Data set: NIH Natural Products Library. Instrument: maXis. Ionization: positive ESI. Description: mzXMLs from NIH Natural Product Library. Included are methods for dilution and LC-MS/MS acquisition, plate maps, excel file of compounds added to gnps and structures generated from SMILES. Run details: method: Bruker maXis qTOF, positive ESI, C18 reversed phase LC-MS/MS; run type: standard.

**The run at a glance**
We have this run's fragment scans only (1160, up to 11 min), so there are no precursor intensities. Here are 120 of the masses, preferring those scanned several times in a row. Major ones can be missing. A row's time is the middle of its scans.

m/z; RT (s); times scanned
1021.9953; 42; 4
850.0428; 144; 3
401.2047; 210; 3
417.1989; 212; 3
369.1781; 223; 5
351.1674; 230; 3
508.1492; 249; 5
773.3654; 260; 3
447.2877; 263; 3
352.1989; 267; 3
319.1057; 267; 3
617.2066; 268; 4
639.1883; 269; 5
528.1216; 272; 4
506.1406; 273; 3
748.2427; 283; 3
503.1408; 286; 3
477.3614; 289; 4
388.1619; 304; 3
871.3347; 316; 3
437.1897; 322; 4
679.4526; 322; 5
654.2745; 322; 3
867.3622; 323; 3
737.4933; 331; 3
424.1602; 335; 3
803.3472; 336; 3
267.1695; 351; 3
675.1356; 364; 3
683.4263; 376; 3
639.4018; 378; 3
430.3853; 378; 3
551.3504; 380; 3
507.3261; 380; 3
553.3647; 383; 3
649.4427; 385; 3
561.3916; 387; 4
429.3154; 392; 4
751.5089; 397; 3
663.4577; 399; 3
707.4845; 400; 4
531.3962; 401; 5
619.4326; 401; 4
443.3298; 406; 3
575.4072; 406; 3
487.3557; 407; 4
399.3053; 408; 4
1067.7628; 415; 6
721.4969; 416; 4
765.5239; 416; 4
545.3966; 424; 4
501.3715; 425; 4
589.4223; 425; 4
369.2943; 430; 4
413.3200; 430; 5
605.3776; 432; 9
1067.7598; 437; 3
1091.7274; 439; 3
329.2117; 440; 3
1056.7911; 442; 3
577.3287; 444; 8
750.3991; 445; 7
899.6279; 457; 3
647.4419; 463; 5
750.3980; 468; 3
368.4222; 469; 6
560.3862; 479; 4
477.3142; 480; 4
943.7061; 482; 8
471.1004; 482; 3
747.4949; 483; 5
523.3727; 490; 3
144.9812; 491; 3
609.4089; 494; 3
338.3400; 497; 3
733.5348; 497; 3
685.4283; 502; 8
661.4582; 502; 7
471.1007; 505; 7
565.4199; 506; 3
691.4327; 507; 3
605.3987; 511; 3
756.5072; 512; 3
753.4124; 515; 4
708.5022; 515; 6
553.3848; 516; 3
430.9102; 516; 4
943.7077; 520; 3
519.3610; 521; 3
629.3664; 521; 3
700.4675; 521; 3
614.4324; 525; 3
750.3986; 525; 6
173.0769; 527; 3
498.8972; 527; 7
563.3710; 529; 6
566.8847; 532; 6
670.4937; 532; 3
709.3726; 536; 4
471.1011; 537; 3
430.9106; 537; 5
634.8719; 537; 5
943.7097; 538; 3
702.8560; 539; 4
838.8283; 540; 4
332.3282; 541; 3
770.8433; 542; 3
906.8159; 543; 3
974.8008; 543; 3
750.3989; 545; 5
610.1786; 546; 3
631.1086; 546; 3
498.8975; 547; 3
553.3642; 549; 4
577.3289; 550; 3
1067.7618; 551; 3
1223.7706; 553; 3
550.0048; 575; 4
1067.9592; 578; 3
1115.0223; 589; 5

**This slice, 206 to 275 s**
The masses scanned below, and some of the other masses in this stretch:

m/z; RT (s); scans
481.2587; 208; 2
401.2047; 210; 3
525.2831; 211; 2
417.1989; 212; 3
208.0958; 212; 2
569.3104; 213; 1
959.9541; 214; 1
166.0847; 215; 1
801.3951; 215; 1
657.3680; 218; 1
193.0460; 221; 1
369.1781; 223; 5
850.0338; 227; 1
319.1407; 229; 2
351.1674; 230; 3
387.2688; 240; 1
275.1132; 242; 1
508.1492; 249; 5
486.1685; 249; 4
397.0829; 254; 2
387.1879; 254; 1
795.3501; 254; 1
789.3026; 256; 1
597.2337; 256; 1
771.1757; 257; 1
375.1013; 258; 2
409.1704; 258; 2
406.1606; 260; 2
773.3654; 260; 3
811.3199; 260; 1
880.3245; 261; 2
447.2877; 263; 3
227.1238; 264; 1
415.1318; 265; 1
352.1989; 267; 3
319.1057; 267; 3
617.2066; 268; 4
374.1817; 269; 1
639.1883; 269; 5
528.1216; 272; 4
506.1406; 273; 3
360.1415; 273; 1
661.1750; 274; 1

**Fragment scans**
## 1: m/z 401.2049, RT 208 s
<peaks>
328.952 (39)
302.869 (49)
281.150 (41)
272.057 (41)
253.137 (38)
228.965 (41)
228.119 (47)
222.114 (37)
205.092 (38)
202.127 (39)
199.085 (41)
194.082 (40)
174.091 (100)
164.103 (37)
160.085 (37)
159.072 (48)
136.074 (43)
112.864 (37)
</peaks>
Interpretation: The ion is C22H29N2O5+. This scan alone may not settle the call.

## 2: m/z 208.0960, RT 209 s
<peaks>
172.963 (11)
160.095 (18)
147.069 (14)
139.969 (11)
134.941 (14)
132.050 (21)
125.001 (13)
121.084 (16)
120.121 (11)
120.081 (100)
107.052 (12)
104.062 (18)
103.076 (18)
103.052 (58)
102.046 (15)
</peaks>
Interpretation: Ion C11H14NO3+, likely [M+H]+ of C11H13NO3; structure open. Some main peaks are unassigned, so the spectrum may be mixed.

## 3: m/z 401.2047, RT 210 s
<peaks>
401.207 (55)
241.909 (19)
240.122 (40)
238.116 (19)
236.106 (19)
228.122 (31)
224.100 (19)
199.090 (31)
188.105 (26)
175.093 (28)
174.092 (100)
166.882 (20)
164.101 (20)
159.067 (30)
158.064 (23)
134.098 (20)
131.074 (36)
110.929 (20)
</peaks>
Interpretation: Tentatively Reserpic acid, COc1ccc2c3c([nH]c2c1)C1CC2C(CC(O)C(OC)C2C(=O)O)CN1CC3 or a related isomer (C22H28N2O5, [M+H]+).
Annotated peaks:
- m/z 134.098 C9H12N+
- m/z 174.092 C11H12NO+
- m/z 199.090 C12H11N2O+
- m/z 228.122 C11H18NO4+
- m/z 236.106 C16H14NO+
- m/z 240.122 C12H18NO4+
Chance of each structure for C22H28N2O5 [M+H]+:
- Reserpic acid, COc1ccc2c3c([nH]c2c1)C1CC2C(CC(O)C(OC)C2C(=O)O)CN1CC3 (0.14)
- not listed (0.86)

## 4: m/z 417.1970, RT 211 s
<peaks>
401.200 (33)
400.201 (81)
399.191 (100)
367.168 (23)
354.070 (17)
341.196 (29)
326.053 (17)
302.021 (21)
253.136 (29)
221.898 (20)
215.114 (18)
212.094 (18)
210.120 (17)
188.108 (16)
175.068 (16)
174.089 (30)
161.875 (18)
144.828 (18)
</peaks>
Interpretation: Mass differences fit H2O to 399.191.

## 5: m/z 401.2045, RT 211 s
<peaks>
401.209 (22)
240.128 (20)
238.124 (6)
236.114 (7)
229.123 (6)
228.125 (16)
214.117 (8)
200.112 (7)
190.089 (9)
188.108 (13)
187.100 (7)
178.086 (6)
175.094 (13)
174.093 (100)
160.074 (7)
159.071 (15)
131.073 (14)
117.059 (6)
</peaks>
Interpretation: [M+H]+ of C22H28N2O5. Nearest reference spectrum Reserpic acid, COc1ccc2c3c([nH]c2c1)C1CC2C(CC(O)C(OC)C2C(=O)O)CN1CC3; the fit is partial, so an isomer is as likely. Class: Alkaloids and derivatives / Corynanthean-type alkaloids.
Annotated peaks:
- m/z 174.093 C11H12NO+
- m/z 178.086 C10H12NO2+
- m/z 188.108 C12H14NO+
- m/z 228.125 C11H18NO4+
- m/z 238.124 C16H16NO+
- m/z 401.209 C22H29N2O5+ precursor

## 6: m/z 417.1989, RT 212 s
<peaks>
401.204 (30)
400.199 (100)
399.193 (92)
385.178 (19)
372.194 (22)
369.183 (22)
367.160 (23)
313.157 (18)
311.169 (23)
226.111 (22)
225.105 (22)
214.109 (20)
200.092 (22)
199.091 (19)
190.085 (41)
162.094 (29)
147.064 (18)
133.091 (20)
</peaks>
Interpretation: Mass differences fit H2O to 399.193, CH4O to 385.178.

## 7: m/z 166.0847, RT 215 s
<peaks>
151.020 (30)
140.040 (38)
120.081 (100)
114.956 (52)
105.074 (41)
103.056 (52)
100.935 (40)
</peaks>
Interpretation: Ion C9H12NO2+, likely [M+H]+ of C9H11NO2; structure open. Some main peaks are unassigned, so the spectrum may be mixed.

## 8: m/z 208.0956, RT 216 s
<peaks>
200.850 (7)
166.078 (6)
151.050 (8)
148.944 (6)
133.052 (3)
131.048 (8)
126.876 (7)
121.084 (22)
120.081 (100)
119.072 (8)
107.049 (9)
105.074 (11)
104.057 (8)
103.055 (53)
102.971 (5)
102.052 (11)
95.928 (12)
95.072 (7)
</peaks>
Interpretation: Likely N-acetylphenylalanine, CC(=O)NC(Cc1ccccc1)C(=O)O (C11H13NO3, [M+H]+). Class: Carboxylic acids and derivatives.
Annotated peaks:
- m/z 103.055 C8H7+
- m/z 107.049 C7H7O+
- m/z 119.072 C5H11O3+ (C6H3N lost)
- m/z 120.081 C8H10N+ phenylalanine immonium
- m/z 131.048 C9H7O+ (C2H7NO2 lost)
Chance of each structure for C11H13NO3 [M+H]+:
- N-acetylphenylalanine, CC(=O)NC(Cc1ccccc1)C(=O)O (0.84)
- not listed (0.16)

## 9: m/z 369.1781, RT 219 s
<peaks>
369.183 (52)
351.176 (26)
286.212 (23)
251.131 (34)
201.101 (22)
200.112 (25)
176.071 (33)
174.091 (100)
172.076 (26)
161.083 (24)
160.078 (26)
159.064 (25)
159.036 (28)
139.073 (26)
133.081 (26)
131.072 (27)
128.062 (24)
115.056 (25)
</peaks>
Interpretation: Ion C21H25N2O4+, likely [M+H]+ of C21H24N2O4; structure open.
Annotated peaks:
- m/z 115.056 C9H7+
- m/z 131.072 C6H11O3+
- m/z 139.073 C3H11N2O4+
- m/z 160.078 C10H10NO+
- m/z 172.076 C11H10NO+
- m/z 174.091 C11H12NO+
- m/z 176.071 C10H10NO2+
- m/z 201.101 C12H13N2O+
- m/z 369.183 C21H25N2O4+ precursor

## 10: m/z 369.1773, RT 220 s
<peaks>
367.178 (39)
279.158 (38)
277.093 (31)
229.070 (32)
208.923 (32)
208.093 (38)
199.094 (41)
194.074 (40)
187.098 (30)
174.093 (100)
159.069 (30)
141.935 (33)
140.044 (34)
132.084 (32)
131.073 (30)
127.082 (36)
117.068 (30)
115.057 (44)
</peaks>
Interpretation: The ion is C21H25N2O4+. This scan alone may not settle the call. Some main peaks are unassigned, so the spectrum may be mixed.

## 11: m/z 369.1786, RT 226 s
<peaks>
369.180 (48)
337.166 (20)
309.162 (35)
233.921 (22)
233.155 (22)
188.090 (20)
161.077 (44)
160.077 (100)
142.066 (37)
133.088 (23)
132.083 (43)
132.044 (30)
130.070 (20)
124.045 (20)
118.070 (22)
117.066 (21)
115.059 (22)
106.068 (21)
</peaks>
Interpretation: [M+H]+ of C21H24N2O4; probably Mitraphylline, COC(=O)C1=COC(C)C2CN3CCC4(C(=O)Nc5ccccc54)C3CC12 or a near isomer. Some main peaks are unassigned, so the spectrum may be mixed.

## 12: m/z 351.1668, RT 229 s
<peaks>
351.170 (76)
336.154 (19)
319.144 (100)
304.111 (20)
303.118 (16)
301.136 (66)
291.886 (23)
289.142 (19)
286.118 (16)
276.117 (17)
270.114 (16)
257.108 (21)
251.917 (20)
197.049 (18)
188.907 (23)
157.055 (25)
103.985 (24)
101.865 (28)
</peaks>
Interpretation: Ion formula probably C21H23N2O3+. This ion alone may not settle the call.
Annotated peaks:
- m/z 257.108 C18H13N2+
- m/z 270.114 C16H16NO3+ (C5H7N lost)
- m/z 301.136 C20H17N2O+
- m/z 319.144 C20H19N2O2+ (CH4O lost)
- m/z 351.170 C21H23N2O3+ precursor

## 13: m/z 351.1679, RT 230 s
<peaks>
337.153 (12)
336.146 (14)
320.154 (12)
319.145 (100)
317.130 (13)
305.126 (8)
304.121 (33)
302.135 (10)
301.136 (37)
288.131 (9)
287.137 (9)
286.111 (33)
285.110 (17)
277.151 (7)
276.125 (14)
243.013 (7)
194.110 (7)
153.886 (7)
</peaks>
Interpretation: Ion formula probably C21H23N2O3+. This ion alone may not settle the call.
Annotated peaks:
- m/z 287.137 C16H19N2O3+ (C5H4 lost)
- m/z 301.136 C20H17N2O+
- m/z 317.130 C20H17N2O2+
- m/z 319.145 C20H19N2O2+ (CH4O lost)
- m/z 337.153 C20H21N2O3+ (CH2 lost)

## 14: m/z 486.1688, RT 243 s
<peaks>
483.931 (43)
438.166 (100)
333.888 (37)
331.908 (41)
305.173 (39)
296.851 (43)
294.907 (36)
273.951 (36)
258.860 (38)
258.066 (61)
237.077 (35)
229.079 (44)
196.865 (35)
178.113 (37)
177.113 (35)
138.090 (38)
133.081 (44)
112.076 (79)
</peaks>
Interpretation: [M+H]+ of C24H25ClFN5O3; best candidate, uncertain: Afatinib, CN(C)CC=CC(=O)Nc1cc2c(Nc3ccc(F)c(Cl)c3)ncnc2cc1OC1CCOC1.
Annotated peaks:
- m/z 112.076 C6H10NO+
- m/z 438.166 C23H25ClN5O2+ (CHFO lost)
Chance of each structure for C24H25ClFN5O3 [M+H]+:
- Afatinib, CN(C)CC=CC(=O)Nc1cc2c(Nc3ccc(F)c(Cl)c3)ncnc2cc1OC1CCOC1 (0.58)
- not listed (0.42)

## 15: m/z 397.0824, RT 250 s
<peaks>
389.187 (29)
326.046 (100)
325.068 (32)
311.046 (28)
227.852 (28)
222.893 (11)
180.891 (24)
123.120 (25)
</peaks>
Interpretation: Ranked ion formulas (unconfirmed): C21H18O6P+, score 0.25.

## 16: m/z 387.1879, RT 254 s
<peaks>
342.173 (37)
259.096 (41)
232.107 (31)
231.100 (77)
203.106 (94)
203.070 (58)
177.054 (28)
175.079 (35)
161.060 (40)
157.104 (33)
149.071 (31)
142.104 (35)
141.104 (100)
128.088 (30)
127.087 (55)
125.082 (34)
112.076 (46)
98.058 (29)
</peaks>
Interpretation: [M+H]+ of C21H26N2O5; probably CCCc1cc(=O)oc2cc(C)cc(OCC(=O)N3CCC(C(N)=O)CC3)c12 or a near isomer. Class: Coumarins and derivatives.
Annotated peaks:
- m/z 112.076 C6H10NO+
- m/z 127.087 C6H11N2O+
- m/z 141.104 C7H13N2O+
- m/z 149.071 C8H9N2O+
- m/z 161.060 C10H9O2+
- m/z 177.054 C10H9O3+
- m/z 203.070 C12H11O3+
- m/z 203.106 C13H15O2+
- m/z 259.096 C15H15O4+
- m/z 342.173 C20H24NO4+ (CH3NO lost)
Chance of each structure for C21H26N2O5 [M+H]+:
- CCCc1cc(=O)oc2cc(C)cc(OCC(=O)N3CCC(C(N)=O)CC3)c12 (0.43)
- CCCc1cc(=O)oc2c(C)c(OCC(=O)N3CCC(C(N)=O)CC3)ccc12 (0.07)
- not listed (0.50)

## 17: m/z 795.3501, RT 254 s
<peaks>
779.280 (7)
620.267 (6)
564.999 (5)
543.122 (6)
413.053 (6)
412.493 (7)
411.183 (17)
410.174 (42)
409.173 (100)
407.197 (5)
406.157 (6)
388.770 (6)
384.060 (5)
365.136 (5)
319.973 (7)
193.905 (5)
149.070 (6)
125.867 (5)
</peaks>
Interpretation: Appears at about the same time as scan 16, and the two masses fit one molecule, C21H26N2O5, as [M+H]+ there and [2M+Na]+ here. Tentatively CCCc1cc(=O)oc2cc(C)cc(OCC(=O)N3CCC(C(N)=O)CC3)c12 or a related isomer (C21H26N2O5, [2M+Na]+). This ion alone may not settle the call.

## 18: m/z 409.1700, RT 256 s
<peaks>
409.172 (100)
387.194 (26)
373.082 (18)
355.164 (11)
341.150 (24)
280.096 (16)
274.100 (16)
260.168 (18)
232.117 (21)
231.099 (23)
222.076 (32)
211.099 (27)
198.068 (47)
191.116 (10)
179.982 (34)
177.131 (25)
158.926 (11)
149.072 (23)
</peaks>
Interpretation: Elutes with scan 16, and together they fit one molecule, C21H26N2O5, as [M+H]+ there and [M+Na]+ here. Tentatively CCCc1cc(=O)oc2cc(C)cc(OCC(=O)N3CCC(C(N)=O)CC3)c12 or a related isomer (C21H26N2O5, [M+Na]+). This ion alone may not settle the call.
Annotated peaks:
- m/z 149.072 C8H9N2O+
- m/z 191.116 C9H16N2NaO+
- m/z 211.099 C11H15O4+
- m/z 409.172 C21H26N2NaO5+ precursor

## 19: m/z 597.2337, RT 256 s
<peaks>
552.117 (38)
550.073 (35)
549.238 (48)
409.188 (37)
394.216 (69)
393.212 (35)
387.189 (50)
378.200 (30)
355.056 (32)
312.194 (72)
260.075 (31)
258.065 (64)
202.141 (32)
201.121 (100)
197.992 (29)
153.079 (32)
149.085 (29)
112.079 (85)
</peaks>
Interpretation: Mass differences fit CH4S to 549.238.

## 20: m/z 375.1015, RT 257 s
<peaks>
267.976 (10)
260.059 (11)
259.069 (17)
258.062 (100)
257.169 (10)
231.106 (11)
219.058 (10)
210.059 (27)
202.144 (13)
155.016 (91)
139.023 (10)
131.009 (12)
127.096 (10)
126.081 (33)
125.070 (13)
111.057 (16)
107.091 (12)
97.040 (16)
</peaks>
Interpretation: Small ions: 111.057 C5H7N2O+. Ranked ion formulas (unconfirmed): C18H19N2O5S+, score 0.13.

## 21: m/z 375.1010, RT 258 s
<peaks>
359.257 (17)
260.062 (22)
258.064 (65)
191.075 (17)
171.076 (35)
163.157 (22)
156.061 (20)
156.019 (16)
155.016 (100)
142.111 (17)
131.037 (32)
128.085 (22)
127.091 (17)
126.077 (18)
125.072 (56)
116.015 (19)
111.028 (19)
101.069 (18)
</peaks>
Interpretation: Small ions: 163.157 C6H19N4O+.

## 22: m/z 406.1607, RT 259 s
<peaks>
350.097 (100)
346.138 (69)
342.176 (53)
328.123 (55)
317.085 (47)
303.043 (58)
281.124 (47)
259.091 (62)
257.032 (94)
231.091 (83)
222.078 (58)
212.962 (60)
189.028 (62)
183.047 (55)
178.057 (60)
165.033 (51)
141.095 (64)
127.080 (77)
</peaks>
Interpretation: Mass differences fit C4H8 to 350.097, C2H4O2 to 346.138.

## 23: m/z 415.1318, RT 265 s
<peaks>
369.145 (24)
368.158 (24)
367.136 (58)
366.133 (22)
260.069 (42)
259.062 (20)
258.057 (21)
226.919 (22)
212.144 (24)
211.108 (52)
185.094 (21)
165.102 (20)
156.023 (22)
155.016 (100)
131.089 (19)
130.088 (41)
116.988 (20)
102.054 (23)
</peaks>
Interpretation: Small ions: 102.054 C4H8NO2+. Ranked ion formulas (unconfirmed): C21H23N2O5S+, score 0.26.

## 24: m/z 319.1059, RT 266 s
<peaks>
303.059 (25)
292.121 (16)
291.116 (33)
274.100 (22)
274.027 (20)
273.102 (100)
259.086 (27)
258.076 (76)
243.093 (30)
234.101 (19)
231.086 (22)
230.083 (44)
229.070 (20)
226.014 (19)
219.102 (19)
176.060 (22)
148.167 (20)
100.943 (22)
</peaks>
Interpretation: Mass differences fit CH2O2 to 273.102, C2H4O2 to 259.086. Ranked ion formulas (unconfirmed): C11H19N4O5S+, score 0.09.

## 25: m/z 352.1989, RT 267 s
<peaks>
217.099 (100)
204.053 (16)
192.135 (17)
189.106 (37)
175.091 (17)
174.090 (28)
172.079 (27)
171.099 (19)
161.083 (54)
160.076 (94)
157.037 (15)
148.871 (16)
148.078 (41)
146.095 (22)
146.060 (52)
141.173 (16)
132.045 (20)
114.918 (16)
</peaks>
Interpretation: Tentatively CC(C)c1ccc(NC(=O)N2CC3CC(C2)c2cccc(=O)n2C3)cc1 or a related isomer (C21H25N3O2, [M+H]+).
Annotated peaks:
- m/z 132.045 C8H6NO+
- m/z 146.060 C9H8NO+
- m/z 146.095 C10H12N+
- m/z 160.076 C10H10NO+
- m/z 174.090 C11H12NO+
- m/z 217.099 C12H13N2O2+
Chance of each structure for C21H25N3O2 [M+H]+:
- CC(C)c1ccc(NC(=O)N2CC3CC(C2)c2cccc(=O)n2C3)cc1 (0.14)
- not listed (0.86)

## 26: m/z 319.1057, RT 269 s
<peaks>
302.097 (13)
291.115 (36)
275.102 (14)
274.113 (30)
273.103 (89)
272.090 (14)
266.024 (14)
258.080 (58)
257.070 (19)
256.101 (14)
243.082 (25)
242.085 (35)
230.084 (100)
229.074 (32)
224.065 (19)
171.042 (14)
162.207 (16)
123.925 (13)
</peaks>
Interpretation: Mass differences fit CO to 291.115, CH2O2 to 273.103.

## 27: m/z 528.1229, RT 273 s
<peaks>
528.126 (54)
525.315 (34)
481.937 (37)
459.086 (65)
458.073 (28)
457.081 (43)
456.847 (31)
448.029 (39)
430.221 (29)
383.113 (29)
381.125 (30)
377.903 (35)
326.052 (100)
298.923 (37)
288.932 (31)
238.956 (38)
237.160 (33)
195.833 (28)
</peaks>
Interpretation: Unassigned.

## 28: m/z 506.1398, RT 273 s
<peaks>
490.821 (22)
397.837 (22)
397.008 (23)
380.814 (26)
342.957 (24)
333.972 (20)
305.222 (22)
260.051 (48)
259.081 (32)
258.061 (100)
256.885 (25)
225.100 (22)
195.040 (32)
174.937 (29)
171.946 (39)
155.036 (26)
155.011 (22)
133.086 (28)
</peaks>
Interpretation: No confident match or formula.

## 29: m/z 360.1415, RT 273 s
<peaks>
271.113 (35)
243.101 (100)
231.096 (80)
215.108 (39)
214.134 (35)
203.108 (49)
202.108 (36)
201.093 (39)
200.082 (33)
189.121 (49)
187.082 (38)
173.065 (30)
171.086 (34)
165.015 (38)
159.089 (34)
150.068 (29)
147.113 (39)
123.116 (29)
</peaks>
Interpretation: Ranked ion formulas (unconfirmed): C14H27NNaO6S+, score 0.79. Top candidate: [M+Na]+ of C14H27NO6S. Under C14H27NNaO6S+: assigned ions: 271.113 C11H20NaO6+, 203.108 C13H15O2+, 173.065 C8H13O2S+, 171.086 C9H15OS+.

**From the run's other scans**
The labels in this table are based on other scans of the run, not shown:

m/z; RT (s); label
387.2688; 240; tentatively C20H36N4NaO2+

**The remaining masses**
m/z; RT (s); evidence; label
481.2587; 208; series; likely an ethoxylated polymer, one of a series with steps of C2H4O
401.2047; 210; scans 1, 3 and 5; tentatively Reserpic acid or an isomer, C22H28N2O5 [M+H]+
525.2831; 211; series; likely an ethoxylated polymer, one of a series with steps of C2H4O
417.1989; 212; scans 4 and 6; unassigned
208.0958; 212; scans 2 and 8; likely N-acetylphenylalanine, C11H13NO3 [M+H]+
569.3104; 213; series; likely an ethoxylated polymer, one of a series with steps of C2H4O
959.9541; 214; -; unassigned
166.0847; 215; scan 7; probably C9H11NO2 [M+H]+ (the spectrum may be mixed)
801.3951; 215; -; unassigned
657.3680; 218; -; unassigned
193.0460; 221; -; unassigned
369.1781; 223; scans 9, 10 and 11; likely Mitraphylline or an isomer, C21H24N2O4 [M+H]+ (the spectrum may be mixed)
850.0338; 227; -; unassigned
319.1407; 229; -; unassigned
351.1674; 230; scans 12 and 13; tentatively C21H23N2O3+
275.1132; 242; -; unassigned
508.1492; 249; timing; probably [M+Na]+ of the molecule that gives 486.1685 (tentatively Afatinib)
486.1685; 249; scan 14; tentatively Afatinib, C24H25ClFN5O3 [M+H]+
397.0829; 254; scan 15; unassigned
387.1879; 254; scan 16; likely CCCc1cc(=O)oc2cc(C)cc(OCC(=O)N3CCC(C(N)=O)CC3)c12 or an isomer, C21H26N2O5 [M+H]+
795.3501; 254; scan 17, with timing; probably [2M+Na]+ of the molecule that gives 387.1879 (C21H26N2O5)
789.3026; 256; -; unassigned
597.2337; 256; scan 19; unassigned
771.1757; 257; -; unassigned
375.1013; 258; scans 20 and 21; unassigned
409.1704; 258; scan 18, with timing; probably [M+Na]+ of the molecule that gives 387.1879 (C21H26N2O5)
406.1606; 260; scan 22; unassigned
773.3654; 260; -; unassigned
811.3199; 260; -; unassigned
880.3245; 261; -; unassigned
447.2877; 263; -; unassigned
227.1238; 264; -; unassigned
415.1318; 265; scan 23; unassigned
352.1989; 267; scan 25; tentatively CC(C)c1ccc(NC(=O)N2CC3CC(C2)c2cccc(=O)n2C3)cc1 or an isomer, C21H25N3O2 [M+H]+
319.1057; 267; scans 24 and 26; unassigned
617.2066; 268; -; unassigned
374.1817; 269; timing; probably [M+Na]+ of the molecule that gives 352.1989 (C21H25N3O2)
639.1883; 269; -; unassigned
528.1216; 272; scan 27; unassigned
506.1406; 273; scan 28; unassigned
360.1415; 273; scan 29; unassigned
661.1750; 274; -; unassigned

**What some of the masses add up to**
- At 249 s, 2 masses probably come from one molecule, tentatively Afatinib (C24H25ClFN5O3): 486.1685 [M+H]+ and 508.1492 [M+Na]+.
- At 254 s, 3 masses probably come from one molecule, likely CCCc1cc(=O)oc2cc(C)cc(OCC(=O)N3CCC(C(N)=O)CC3)c12 or an isomer (C21H26N2O5): 387.1879 [M+H]+, 409.1704 [M+Na]+ and 795.3501 [2M+Na]+.
- At 267 s, 2 masses probably come from one molecule, tentatively CC(C)c1ccc(NC(=O)N2CC3CC(C2)c2cccc(=O)n2C3)cc1 or an isomer (C21H25N3O2): 352.1989 [M+H]+ and 374.1817 [M+Na]+.